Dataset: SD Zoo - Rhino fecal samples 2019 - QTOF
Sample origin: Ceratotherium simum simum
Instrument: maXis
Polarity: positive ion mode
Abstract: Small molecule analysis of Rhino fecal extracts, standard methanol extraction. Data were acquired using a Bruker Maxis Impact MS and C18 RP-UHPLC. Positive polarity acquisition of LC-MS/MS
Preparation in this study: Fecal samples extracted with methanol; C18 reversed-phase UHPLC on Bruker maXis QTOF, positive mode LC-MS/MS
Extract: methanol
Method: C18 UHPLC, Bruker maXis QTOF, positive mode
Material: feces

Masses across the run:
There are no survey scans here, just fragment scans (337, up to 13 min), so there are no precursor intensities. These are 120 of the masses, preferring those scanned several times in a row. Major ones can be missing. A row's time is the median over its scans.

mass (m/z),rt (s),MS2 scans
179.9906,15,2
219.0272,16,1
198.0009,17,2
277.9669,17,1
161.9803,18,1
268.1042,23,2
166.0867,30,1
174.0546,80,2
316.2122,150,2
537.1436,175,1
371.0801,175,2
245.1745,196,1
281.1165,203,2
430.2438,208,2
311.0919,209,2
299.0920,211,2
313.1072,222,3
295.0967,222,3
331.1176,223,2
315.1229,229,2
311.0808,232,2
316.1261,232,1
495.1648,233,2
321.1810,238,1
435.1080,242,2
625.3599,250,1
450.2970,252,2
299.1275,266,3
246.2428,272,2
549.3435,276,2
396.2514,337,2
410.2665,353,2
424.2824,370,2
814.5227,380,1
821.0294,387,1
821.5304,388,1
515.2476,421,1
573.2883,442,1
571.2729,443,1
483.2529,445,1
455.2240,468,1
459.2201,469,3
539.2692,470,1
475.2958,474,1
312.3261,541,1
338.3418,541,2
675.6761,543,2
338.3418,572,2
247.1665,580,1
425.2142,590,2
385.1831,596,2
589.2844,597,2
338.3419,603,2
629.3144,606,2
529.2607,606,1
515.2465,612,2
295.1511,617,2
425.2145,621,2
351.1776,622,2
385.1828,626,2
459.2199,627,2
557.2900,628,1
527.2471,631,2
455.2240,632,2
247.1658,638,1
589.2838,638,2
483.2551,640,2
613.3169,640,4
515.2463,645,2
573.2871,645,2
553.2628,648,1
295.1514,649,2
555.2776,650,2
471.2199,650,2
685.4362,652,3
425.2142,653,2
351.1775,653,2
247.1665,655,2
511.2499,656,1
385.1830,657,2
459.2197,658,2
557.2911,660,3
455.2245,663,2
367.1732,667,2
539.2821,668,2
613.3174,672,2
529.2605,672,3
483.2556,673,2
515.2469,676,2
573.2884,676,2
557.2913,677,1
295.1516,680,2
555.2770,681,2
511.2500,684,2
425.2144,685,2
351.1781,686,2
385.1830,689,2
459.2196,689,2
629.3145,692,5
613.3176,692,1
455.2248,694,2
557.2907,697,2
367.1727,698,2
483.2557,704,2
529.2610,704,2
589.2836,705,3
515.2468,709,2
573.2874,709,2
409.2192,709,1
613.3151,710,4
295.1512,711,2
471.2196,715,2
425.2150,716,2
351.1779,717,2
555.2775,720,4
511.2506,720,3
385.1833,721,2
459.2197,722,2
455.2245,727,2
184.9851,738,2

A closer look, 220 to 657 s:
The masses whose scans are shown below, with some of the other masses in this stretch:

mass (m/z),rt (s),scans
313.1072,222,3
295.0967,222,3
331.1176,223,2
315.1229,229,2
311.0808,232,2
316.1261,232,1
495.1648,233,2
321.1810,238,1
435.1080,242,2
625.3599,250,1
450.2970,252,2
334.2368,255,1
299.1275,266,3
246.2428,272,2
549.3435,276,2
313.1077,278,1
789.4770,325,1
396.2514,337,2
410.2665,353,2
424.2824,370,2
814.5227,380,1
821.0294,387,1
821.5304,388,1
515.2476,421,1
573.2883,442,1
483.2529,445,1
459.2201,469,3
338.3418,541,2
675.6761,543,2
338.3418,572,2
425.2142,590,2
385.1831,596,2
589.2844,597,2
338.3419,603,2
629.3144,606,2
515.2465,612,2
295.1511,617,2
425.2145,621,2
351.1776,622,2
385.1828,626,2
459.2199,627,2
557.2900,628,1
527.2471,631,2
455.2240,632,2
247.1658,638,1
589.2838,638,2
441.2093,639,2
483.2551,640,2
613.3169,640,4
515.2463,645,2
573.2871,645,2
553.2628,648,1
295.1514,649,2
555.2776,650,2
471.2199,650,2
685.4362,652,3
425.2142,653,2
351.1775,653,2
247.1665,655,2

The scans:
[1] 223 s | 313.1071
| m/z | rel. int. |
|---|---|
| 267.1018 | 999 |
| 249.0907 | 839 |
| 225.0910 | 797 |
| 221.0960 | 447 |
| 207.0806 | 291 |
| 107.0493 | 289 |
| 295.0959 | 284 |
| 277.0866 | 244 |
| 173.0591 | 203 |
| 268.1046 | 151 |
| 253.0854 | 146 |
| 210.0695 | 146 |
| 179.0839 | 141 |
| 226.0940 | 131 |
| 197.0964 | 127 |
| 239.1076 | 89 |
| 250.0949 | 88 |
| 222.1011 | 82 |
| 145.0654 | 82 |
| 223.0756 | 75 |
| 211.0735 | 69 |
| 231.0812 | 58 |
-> Likely formula C18H16O5 ([M+H]+, ion C18H17O5+). Estimated probability 0.90.
Annotated peaks: m/z 107.0493 C7H7O+; m/z 145.0654 C10H9O+; m/z 173.0591 C11H9O2+; m/z 197.0964 C14H13O+; m/z 207.0806 C15H11O+; m/z 221.0960 C16H13O+ loss of C2H4O4; m/z 225.0910 C15H13O2+ loss of C3H4O3; m/z 231.0812 C17H11O+; m/z 239.1076 C16H15O2+ loss of C2H2O3; m/z 249.0907 C17H13O2+ loss of CH2O2 + H2O; m/z 253.0854 C16H13O3+ loss of C2H4O2; m/z 267.1018 C17H15O3+ loss of CH2O2; m/z 277.0866 C18H13O3+ loss of 2 H2O; m/z 295.0959 C18H15O4+ loss of H2O

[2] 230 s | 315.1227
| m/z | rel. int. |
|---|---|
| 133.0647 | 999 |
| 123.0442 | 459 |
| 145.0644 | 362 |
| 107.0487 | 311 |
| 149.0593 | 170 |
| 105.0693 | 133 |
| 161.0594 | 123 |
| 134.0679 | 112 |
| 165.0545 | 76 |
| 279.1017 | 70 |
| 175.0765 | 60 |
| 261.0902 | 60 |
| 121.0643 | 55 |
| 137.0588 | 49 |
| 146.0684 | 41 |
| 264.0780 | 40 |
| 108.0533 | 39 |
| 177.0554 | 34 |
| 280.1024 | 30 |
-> Likely formula C18H18O5 ([M+H]+, ion C18H19O5+). Estimated probability 0.95. Likely class: Furanoid lignans.
Annotated peaks: m/z 105.0693 C8H9+; m/z 107.0487 C7H7O+; m/z 133.0647 C9H9O+; m/z 145.0644 C10H9O+; m/z 149.0593 C9H9O2+; m/z 161.0594 C10H9O2+; m/z 175.0765 C11H11O2+; m/z 261.0902 C18H13O2+ loss of 3 H2O; m/z 279.1017 C18H15O3+ loss of 2 H2O
Structure candidates for C18H18O5 [M+H]+, most likely first: 5-Hydroxyenterolactone, O=C1OCC(Cc2cccc(O)c2)C1Cc1cc(O)cc(O)c1, p=0.26; 4'-Hydroxyenterolactone, O=C1OCC(Cc2ccc(O)c(O)c2)C1Cc1cccc(O)c1, p=0.10; 4-Hydroxyenterolactone, O=C1OCC(Cc2cccc(O)c2)C1Cc1ccc(O)c(O)c1, p=0.08; 6'-Hydroxyenterolactone, O=C1OCC(Cc2cc(O)ccc2O)C1Cc1cccc(O)c1, p=0.04; 6-Hydroxyenterolactone, O=C1OCC(Cc2cccc(O)c2)C1Cc1cc(O)ccc1O, p=0.04; something else, p=0.48

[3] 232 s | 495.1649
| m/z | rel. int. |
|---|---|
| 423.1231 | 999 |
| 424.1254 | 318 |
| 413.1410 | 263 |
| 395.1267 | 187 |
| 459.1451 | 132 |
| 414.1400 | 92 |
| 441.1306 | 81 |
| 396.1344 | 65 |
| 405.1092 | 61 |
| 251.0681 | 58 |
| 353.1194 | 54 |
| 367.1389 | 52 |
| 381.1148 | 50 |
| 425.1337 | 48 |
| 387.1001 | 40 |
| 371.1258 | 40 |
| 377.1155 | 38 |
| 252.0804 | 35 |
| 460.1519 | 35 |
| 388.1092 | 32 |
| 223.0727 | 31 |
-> Tentative composition C27H27O9+. Estimated probability 0.52.
Annotated peaks: m/z 251.0681 C16H11O3+; m/z 353.1194 C24H17O3+; m/z 395.1267 C26H19O4+; m/z 405.1092 C27H17O4+; m/z 413.1410 C26H21O5+; m/z 423.1231 C27H19O5+; m/z 441.1306 C27H21O6+ loss of 3 H2O; m/z 459.1451 C27H23O7+ loss of 2 H2O

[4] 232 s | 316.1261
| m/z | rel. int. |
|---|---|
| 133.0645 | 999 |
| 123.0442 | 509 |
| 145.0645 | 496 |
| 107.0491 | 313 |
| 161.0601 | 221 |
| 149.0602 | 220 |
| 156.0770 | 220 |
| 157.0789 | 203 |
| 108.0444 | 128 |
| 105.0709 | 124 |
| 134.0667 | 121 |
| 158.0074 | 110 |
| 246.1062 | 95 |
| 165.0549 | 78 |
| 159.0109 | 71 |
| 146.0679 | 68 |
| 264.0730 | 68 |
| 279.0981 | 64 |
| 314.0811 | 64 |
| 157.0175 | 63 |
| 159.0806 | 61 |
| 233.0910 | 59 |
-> [M+H]+ of C18H18O5; a weak lead is 6-Hydroxyenterolactone, O=C1OCC(Cc2cccc(O)c2)C1Cc1cc(O)ccc1O or something close to it. Estimated probability 0.51. Likely class: Furanoid lignans. What was isolated is the M+1 isotope of that ion.

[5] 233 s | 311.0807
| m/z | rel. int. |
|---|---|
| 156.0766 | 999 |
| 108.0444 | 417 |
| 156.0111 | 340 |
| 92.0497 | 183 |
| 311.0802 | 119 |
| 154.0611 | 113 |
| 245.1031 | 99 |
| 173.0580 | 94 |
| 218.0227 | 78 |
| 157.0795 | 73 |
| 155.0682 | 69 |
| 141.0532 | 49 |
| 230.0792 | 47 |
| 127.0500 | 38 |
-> Likely Sulfadimethoxine, COc1cc(NS(=O)(=O)c2ccc(N)cc2)nc(OC)n1 (C12H14N4O4S, [M+H]+). Estimated probability 0.79.
Annotated peaks: m/z 92.0497 C6H6N+; m/z 108.0444 C6H6NO+; m/z 154.0611 C6H8N3O2+; m/z 156.0111 C6H6NO2S+; m/z 156.0766 C6H10N3O2+; m/z 218.0227 C6H8N3O4S+ loss of C6H7N; m/z 245.1031 C12H13N4O2+ loss of H2O2S; m/z 311.0802 precursor
Structure candidates for C12H14N4O4S [M+H]+, most likely first: Sulfadimethoxine, COc1cc(NS(=O)(=O)c2ccc(N)cc2)nc(OC)n1, p=0.79; sulphamoprine, COc1cc(OC)nc(NS(=O)(=O)c2ccc(N)cc2)n1, p=0.09; Sulfadoxine, COc1ncnc(NS(=O)(=O)c2ccc(N)cc2)c1OC, p=0.05; something else, p=0.07

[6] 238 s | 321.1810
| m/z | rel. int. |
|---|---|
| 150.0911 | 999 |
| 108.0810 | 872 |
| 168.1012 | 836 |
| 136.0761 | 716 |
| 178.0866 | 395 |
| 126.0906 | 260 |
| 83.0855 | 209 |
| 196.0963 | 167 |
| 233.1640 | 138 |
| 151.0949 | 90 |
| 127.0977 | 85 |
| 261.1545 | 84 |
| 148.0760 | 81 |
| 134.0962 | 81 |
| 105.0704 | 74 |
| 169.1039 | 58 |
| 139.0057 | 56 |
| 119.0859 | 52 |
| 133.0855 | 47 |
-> Likely formula C17H24N2O4 ([M+H]+, ion C17H25N2O4+). Estimated probability 0.89.
Annotated peaks: m/z 83.0855 C6H11+; m/z 105.0704 C8H9+; m/z 108.0810 C7H10N+; m/z 119.0859 C9H11+; m/z 126.0906 C7H12NO+; m/z 134.0962 C9H12N+; m/z 136.0761 C8H10NO+; m/z 148.0760 C9H10NO+; m/z 150.0911 C9H12NO+; m/z 168.1012 C9H14NO2+; m/z 178.0866 C10H12NO2+; m/z 196.0963 C10H14NO3+; m/z 233.1640 C14H21N2O+ loss of C3H4O3

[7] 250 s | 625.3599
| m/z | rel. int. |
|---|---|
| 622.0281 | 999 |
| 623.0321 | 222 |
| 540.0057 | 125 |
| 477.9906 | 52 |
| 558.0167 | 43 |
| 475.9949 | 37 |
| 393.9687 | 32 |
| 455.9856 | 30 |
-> The ion is C34H49N4O7+. This scan alone may not settle the call. Some main peaks are unassigned, so the spectrum may be mixed.

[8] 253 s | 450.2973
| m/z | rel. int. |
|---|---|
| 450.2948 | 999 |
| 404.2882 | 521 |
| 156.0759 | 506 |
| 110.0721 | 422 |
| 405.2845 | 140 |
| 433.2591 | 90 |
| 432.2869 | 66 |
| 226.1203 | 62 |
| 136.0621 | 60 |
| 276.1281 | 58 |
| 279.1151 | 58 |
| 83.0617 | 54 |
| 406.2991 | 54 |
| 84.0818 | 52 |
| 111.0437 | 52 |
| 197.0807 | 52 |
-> Likely formula C24H39N3O5 ([M+H]+, ion C24H40N3O5+). Estimated probability 0.79. Likely class: Carboxylic acids and derivatives. This scan alone may not settle the call.
Annotated peaks: m/z 84.0818 C5H10N+; m/z 110.0721 C5H8N3+; m/z 111.0437 C6H7O2+; m/z 156.0759 C6H10N3O2+; m/z 404.2882 C23H38N3O3+ loss of CH2O2; m/z 432.2869 C24H38N3O4+ loss of H2O; m/z 450.2948 precursor

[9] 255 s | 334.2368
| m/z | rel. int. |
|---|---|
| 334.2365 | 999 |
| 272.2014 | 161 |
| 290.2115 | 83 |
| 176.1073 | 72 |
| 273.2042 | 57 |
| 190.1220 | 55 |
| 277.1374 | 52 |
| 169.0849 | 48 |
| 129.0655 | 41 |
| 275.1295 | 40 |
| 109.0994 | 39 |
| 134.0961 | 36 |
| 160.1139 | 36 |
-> Tentative composition C20H32NO3+. Estimated probability 0.76.
Annotated peaks: m/z 134.0961 C9H12N+; m/z 169.0849 C9H13O3+; m/z 176.1073 C11H14NO+; m/z 190.1220 C12H16NO+; m/z 272.2014 C18H26NO+ loss of C2H6O2; m/z 290.2115 C18H28NO2+ loss of C2H4O; m/z 334.2365 precursor

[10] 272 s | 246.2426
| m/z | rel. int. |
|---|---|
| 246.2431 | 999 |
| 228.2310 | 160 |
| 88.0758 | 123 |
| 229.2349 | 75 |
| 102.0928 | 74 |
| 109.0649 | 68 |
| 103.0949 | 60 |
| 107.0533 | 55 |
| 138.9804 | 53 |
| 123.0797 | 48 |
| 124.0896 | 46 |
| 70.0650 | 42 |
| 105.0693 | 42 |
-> The ion is C14H32NO2+.

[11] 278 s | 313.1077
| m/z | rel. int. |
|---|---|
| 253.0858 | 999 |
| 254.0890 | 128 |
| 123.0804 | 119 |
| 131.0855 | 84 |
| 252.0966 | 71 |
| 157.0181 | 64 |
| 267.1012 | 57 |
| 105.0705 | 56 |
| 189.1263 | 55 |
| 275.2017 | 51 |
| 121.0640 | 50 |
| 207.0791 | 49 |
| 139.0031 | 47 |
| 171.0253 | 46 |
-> Likely formula C18H16O5 ([M+H]+, ion C18H17O5+). Estimated probability 0.77.
Annotated peaks: m/z 105.0705 C8H9+; m/z 123.0804 C8H11O+; m/z 131.0855 C10H11+; m/z 207.0791 C15H11O+; m/z 253.0858 C16H13O3+ loss of C2H4O2; m/z 267.1012 C17H15O3+ loss of CH2O2
Structure candidates, most likely first: 3-[8-(2-carboxyethyl)dibenzofuran-2-yl]propanoic acid, O=C(O)CCc1ccc2oc3ccc(CCC(=O)O)cc3c2c1 as [M+H]+, p=0.12; O=C1CCc2ccc(O)c(c2)Oc2cccc(c2)C2OC2CO1 as [M+H]+, p=0.06; Combretastatin D-1, O=C1CCc2ccc(O)c(c2)Oc2ccc(cc2)C2OC2CO1 as [M+H]+, p=0.06; O=C(O)CCc1ccc(O)c(-c2cc(CCC(=O)O)ccc2O)c1 as [M+H-H2O]+, p=0.03; something else, p=0.73

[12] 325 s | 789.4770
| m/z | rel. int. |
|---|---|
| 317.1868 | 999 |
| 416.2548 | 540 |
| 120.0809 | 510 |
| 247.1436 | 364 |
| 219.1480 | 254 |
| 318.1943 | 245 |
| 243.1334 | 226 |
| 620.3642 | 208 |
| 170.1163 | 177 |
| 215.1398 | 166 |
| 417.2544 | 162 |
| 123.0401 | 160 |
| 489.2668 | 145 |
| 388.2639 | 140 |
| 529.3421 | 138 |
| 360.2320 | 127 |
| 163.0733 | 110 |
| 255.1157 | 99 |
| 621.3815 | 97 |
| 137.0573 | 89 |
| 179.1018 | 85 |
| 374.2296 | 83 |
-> Small ions: 120.0809 C8H10N+.

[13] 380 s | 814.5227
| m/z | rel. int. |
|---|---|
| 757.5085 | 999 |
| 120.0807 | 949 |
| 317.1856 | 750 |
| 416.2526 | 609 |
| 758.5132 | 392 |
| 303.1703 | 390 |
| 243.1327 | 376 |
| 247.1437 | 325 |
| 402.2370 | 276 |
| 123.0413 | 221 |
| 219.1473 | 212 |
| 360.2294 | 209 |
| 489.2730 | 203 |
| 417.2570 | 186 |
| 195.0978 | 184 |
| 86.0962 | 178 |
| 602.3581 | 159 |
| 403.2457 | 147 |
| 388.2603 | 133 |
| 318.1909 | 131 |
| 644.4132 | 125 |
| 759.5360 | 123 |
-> Small ions: 120.0807 C8H10N+, 86.0962 C5H12N+.

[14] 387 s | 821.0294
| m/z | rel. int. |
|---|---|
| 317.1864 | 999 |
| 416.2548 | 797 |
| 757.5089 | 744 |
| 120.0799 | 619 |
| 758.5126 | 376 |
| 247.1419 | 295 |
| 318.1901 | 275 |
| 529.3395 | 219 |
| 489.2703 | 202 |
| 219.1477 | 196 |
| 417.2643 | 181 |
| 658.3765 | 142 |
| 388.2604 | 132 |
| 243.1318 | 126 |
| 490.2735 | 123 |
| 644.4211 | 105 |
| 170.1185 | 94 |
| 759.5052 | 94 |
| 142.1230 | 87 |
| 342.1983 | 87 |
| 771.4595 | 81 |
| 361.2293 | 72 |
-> Small ions: 170.1185 C9H16NO2+.

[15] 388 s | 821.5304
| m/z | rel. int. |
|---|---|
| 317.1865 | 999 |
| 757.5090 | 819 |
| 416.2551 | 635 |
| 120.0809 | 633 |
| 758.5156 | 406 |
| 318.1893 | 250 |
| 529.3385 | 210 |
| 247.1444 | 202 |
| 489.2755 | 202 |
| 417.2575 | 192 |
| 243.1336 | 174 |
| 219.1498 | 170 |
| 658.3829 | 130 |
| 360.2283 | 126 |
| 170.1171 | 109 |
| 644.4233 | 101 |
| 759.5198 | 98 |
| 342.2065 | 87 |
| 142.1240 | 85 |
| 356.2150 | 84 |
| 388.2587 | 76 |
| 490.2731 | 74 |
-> Precursor loses CH2O2 + H2O to 757.5090. Small ions: 120.0809 C8H10N+.

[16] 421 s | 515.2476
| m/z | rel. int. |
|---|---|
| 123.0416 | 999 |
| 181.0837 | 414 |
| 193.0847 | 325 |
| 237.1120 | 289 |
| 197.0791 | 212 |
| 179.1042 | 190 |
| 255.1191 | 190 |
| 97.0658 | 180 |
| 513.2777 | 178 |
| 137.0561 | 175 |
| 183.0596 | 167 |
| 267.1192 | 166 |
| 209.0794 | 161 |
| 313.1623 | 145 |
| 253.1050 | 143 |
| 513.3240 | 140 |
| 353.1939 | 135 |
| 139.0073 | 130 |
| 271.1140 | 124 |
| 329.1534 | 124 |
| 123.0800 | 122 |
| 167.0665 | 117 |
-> Tentative composition C23H40NaO11+. This scan alone may not settle the call. Estimated probability 0.65.
Annotated peaks: m/z 97.0658 C6H9O+; m/z 123.0800 C8H11O+; m/z 167.0665 C7H12NaO3+; m/z 179.1042 C9H16NaO2+; m/z 271.1140 C11H20NaO6+; m/z 353.1939 C17H30NaO6+

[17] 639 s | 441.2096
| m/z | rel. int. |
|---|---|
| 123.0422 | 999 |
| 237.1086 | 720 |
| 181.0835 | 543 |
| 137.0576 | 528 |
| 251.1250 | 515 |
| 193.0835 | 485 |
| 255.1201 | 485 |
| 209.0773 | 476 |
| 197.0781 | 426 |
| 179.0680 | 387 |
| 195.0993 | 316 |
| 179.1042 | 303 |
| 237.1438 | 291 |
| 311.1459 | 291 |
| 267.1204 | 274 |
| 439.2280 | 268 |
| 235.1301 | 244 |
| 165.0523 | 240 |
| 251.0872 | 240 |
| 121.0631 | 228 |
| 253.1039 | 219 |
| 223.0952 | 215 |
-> Likely formula C20H34O9 ([M+Na]+, ion C20H34NaO9+). This scan alone may not settle the call. Estimated probability 0.80.
Annotated peaks: m/z 179.1042 C9H16NaO2+; m/z 251.0872 C11H16NaO5+; m/z 251.1250 C12H20NaO4+; m/z 253.1039 C11H18NaO5+; m/z 311.1459 C14H24NaO6+

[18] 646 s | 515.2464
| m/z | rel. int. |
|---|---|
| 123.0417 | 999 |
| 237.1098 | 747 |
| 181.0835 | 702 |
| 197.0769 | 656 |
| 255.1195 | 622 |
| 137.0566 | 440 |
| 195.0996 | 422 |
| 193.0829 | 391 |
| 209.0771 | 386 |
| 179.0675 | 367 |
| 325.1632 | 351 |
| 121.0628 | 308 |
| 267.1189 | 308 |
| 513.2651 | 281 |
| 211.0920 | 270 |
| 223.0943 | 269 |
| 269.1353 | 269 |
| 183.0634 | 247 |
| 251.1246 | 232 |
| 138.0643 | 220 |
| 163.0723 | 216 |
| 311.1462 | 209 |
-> Tentative composition C23H40NaO11+. This scan alone may not settle the call. Estimated probability 0.74.
Annotated peaks: m/z 163.0723 C8H12NaO2+; m/z 251.1246 C12H20NaO4+; m/z 269.1353 C12H22NaO5+; m/z 311.1462 C14H24NaO6+

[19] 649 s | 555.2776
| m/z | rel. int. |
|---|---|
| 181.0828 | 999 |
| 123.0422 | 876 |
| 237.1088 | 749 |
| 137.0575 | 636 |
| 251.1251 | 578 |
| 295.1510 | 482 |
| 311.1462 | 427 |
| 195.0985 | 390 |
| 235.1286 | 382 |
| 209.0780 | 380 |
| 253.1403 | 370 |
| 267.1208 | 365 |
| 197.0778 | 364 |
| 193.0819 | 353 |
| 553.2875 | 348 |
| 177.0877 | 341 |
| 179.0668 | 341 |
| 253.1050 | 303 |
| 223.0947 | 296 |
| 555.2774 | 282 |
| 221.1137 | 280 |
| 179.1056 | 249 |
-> Ranked ion formulas (unconfirmed): C26H44NaO11+ 0.13.

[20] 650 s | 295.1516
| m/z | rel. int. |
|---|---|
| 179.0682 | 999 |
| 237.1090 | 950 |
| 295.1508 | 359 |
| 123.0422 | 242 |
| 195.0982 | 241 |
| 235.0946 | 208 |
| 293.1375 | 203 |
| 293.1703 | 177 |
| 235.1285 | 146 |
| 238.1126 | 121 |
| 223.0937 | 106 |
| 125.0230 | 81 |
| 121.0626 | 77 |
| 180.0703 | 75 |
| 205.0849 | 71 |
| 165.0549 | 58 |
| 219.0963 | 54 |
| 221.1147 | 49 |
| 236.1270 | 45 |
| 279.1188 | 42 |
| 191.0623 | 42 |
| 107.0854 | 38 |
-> Tentative composition C14H24NaO5+. Estimated probability 0.80.
Annotated peaks: m/z 125.0230 C6H5O3+; m/z 221.1147 C11H18NaO3+ loss of C3H6O2; m/z 235.0946 C11H16NaO4+ loss of C3H8O; m/z 279.1188 C13H20NaO5+ loss of CH4
Structure candidates for C14H24O5 [M+Na]+, most likely first: 1,2-bis[(4S)-2,2-dimethyl-1,3-dioxolan-4-yl]but-3-en-2-ol, C=CC(O)(CC1COC(C)(C)O1)C1COC(C)(C)O1, p=0.16; something else, p=0.84

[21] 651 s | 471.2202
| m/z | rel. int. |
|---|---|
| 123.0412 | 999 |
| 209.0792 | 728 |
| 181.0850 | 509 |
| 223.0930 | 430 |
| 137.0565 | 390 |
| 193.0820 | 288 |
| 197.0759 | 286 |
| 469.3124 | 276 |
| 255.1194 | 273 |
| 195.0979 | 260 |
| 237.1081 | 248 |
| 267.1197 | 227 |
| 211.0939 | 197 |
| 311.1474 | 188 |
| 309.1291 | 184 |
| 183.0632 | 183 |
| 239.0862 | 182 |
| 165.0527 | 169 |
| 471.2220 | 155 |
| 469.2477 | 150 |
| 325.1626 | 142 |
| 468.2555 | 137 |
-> Precursor loses C6H10O4 to 325.1626. Ranked ion formulas (unconfirmed): C21H36NaO10+ 0.08.

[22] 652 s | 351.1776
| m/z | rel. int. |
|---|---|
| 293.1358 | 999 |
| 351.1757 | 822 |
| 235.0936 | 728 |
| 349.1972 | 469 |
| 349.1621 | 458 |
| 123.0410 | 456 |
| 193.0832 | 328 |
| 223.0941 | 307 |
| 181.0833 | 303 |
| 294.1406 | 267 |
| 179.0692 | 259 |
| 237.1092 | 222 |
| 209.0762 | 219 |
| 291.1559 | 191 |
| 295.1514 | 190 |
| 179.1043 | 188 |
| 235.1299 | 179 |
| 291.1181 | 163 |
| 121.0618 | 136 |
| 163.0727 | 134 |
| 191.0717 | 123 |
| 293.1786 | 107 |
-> Likely formula C17H28O6 ([M+Na]+, ion C17H28NaO6+). Estimated probability 0.82.
Annotated peaks: m/z 163.0727 C8H12NaO2+; m/z 179.1043 C9H16NaO2+; m/z 191.0717 C11H11O3+; m/z 235.0936 C11H16NaO4+; m/z 291.1181 C14H20NaO5+ loss of C3H8O; m/z 291.1559 C15H24NaO4+ loss of C2H4O2; m/z 351.1757 precursor

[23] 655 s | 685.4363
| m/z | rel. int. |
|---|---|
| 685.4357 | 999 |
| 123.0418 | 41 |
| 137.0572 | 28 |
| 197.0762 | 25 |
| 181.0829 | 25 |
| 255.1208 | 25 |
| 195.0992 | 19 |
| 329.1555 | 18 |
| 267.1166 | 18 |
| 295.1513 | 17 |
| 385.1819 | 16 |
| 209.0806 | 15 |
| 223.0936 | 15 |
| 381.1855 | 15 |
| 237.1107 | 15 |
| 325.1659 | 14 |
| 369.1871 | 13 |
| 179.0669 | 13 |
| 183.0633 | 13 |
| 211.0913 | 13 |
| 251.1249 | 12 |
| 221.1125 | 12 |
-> The ion is C42H63NaO4P+. Another ion of the same compound would help confirm this.

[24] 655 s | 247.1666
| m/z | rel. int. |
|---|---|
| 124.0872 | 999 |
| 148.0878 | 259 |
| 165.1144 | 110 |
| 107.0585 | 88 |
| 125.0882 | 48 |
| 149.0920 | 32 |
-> Tentative composition C12H19N6+. Estimated probability 0.74.
Annotated peaks: m/z 124.0872 C6H10N3+; m/z 148.0878 C8H10N3+ loss of C4H9N3; m/z 165.1144 C8H13N4+ loss of C4H6N2

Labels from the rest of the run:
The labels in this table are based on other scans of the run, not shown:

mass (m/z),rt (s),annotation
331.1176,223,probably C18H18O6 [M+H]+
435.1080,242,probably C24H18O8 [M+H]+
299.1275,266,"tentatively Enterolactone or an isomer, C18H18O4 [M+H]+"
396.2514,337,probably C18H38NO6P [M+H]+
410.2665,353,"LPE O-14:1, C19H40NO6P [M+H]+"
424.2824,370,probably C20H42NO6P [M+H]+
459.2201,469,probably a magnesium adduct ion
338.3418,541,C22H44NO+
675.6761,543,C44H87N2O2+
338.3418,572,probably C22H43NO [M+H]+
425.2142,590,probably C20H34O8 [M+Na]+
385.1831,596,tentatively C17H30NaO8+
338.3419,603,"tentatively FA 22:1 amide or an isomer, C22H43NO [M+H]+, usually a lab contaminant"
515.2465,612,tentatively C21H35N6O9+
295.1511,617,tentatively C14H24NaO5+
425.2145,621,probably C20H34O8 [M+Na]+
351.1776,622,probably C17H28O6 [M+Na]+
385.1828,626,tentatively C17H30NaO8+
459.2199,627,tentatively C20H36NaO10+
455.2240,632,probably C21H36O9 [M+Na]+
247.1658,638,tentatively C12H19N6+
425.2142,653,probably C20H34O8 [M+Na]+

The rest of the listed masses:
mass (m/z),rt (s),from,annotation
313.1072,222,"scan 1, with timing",probably [M+H-H2O]+ of the molecule that gives 331.1176 (C18H18O6)
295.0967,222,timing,probably [M+H-2H2O]+ of the molecule that gives 331.1176 (C18H18O6)
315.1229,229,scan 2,probably C18H18O5 [M+H]+
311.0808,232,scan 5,"likely Sulfadimethoxine, C12H14N4O4S [M+H]+, often an added standard"
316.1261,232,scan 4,perhaps an isotope peak of C18H19O5+
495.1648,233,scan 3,tentatively C27H27O9+
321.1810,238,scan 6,probably C17H24N2O4 [M+H]+
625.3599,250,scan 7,probably C34H49N4O7+ (the spectrum may be mixed)
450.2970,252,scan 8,probably C24H39N3O5 [M+H]+
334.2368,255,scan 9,tentatively C20H32NO3+
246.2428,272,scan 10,probably C14H32NO2+
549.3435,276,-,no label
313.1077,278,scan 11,probably C18H16O5 [M+H]+
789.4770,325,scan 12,no label
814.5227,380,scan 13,no label
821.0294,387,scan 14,no label
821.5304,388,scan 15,no label
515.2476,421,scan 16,tentatively C23H40NaO11+
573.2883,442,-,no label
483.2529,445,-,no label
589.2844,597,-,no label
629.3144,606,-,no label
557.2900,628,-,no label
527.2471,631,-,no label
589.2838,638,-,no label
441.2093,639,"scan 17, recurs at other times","probably C20H34O9 [M+Na]+ (perhaps background, or a peak's tail)"
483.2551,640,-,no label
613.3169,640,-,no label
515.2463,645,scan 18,tentatively C23H40NaO11+
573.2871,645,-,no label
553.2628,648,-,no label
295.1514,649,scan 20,tentatively C14H24NaO5+
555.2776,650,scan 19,no label
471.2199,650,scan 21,no label
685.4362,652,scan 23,probably C42H63NaO4P+
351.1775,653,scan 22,probably C17H28O6 [M+Na]+
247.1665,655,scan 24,tentatively C12H19N6+

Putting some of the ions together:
- At 223 s, 3 masses probably come from one molecule, C18H18O6: 331.1176 [M+H]+, 313.1072 [M+H-H2O]+ and 295.0967 [M+H-2H2O]+.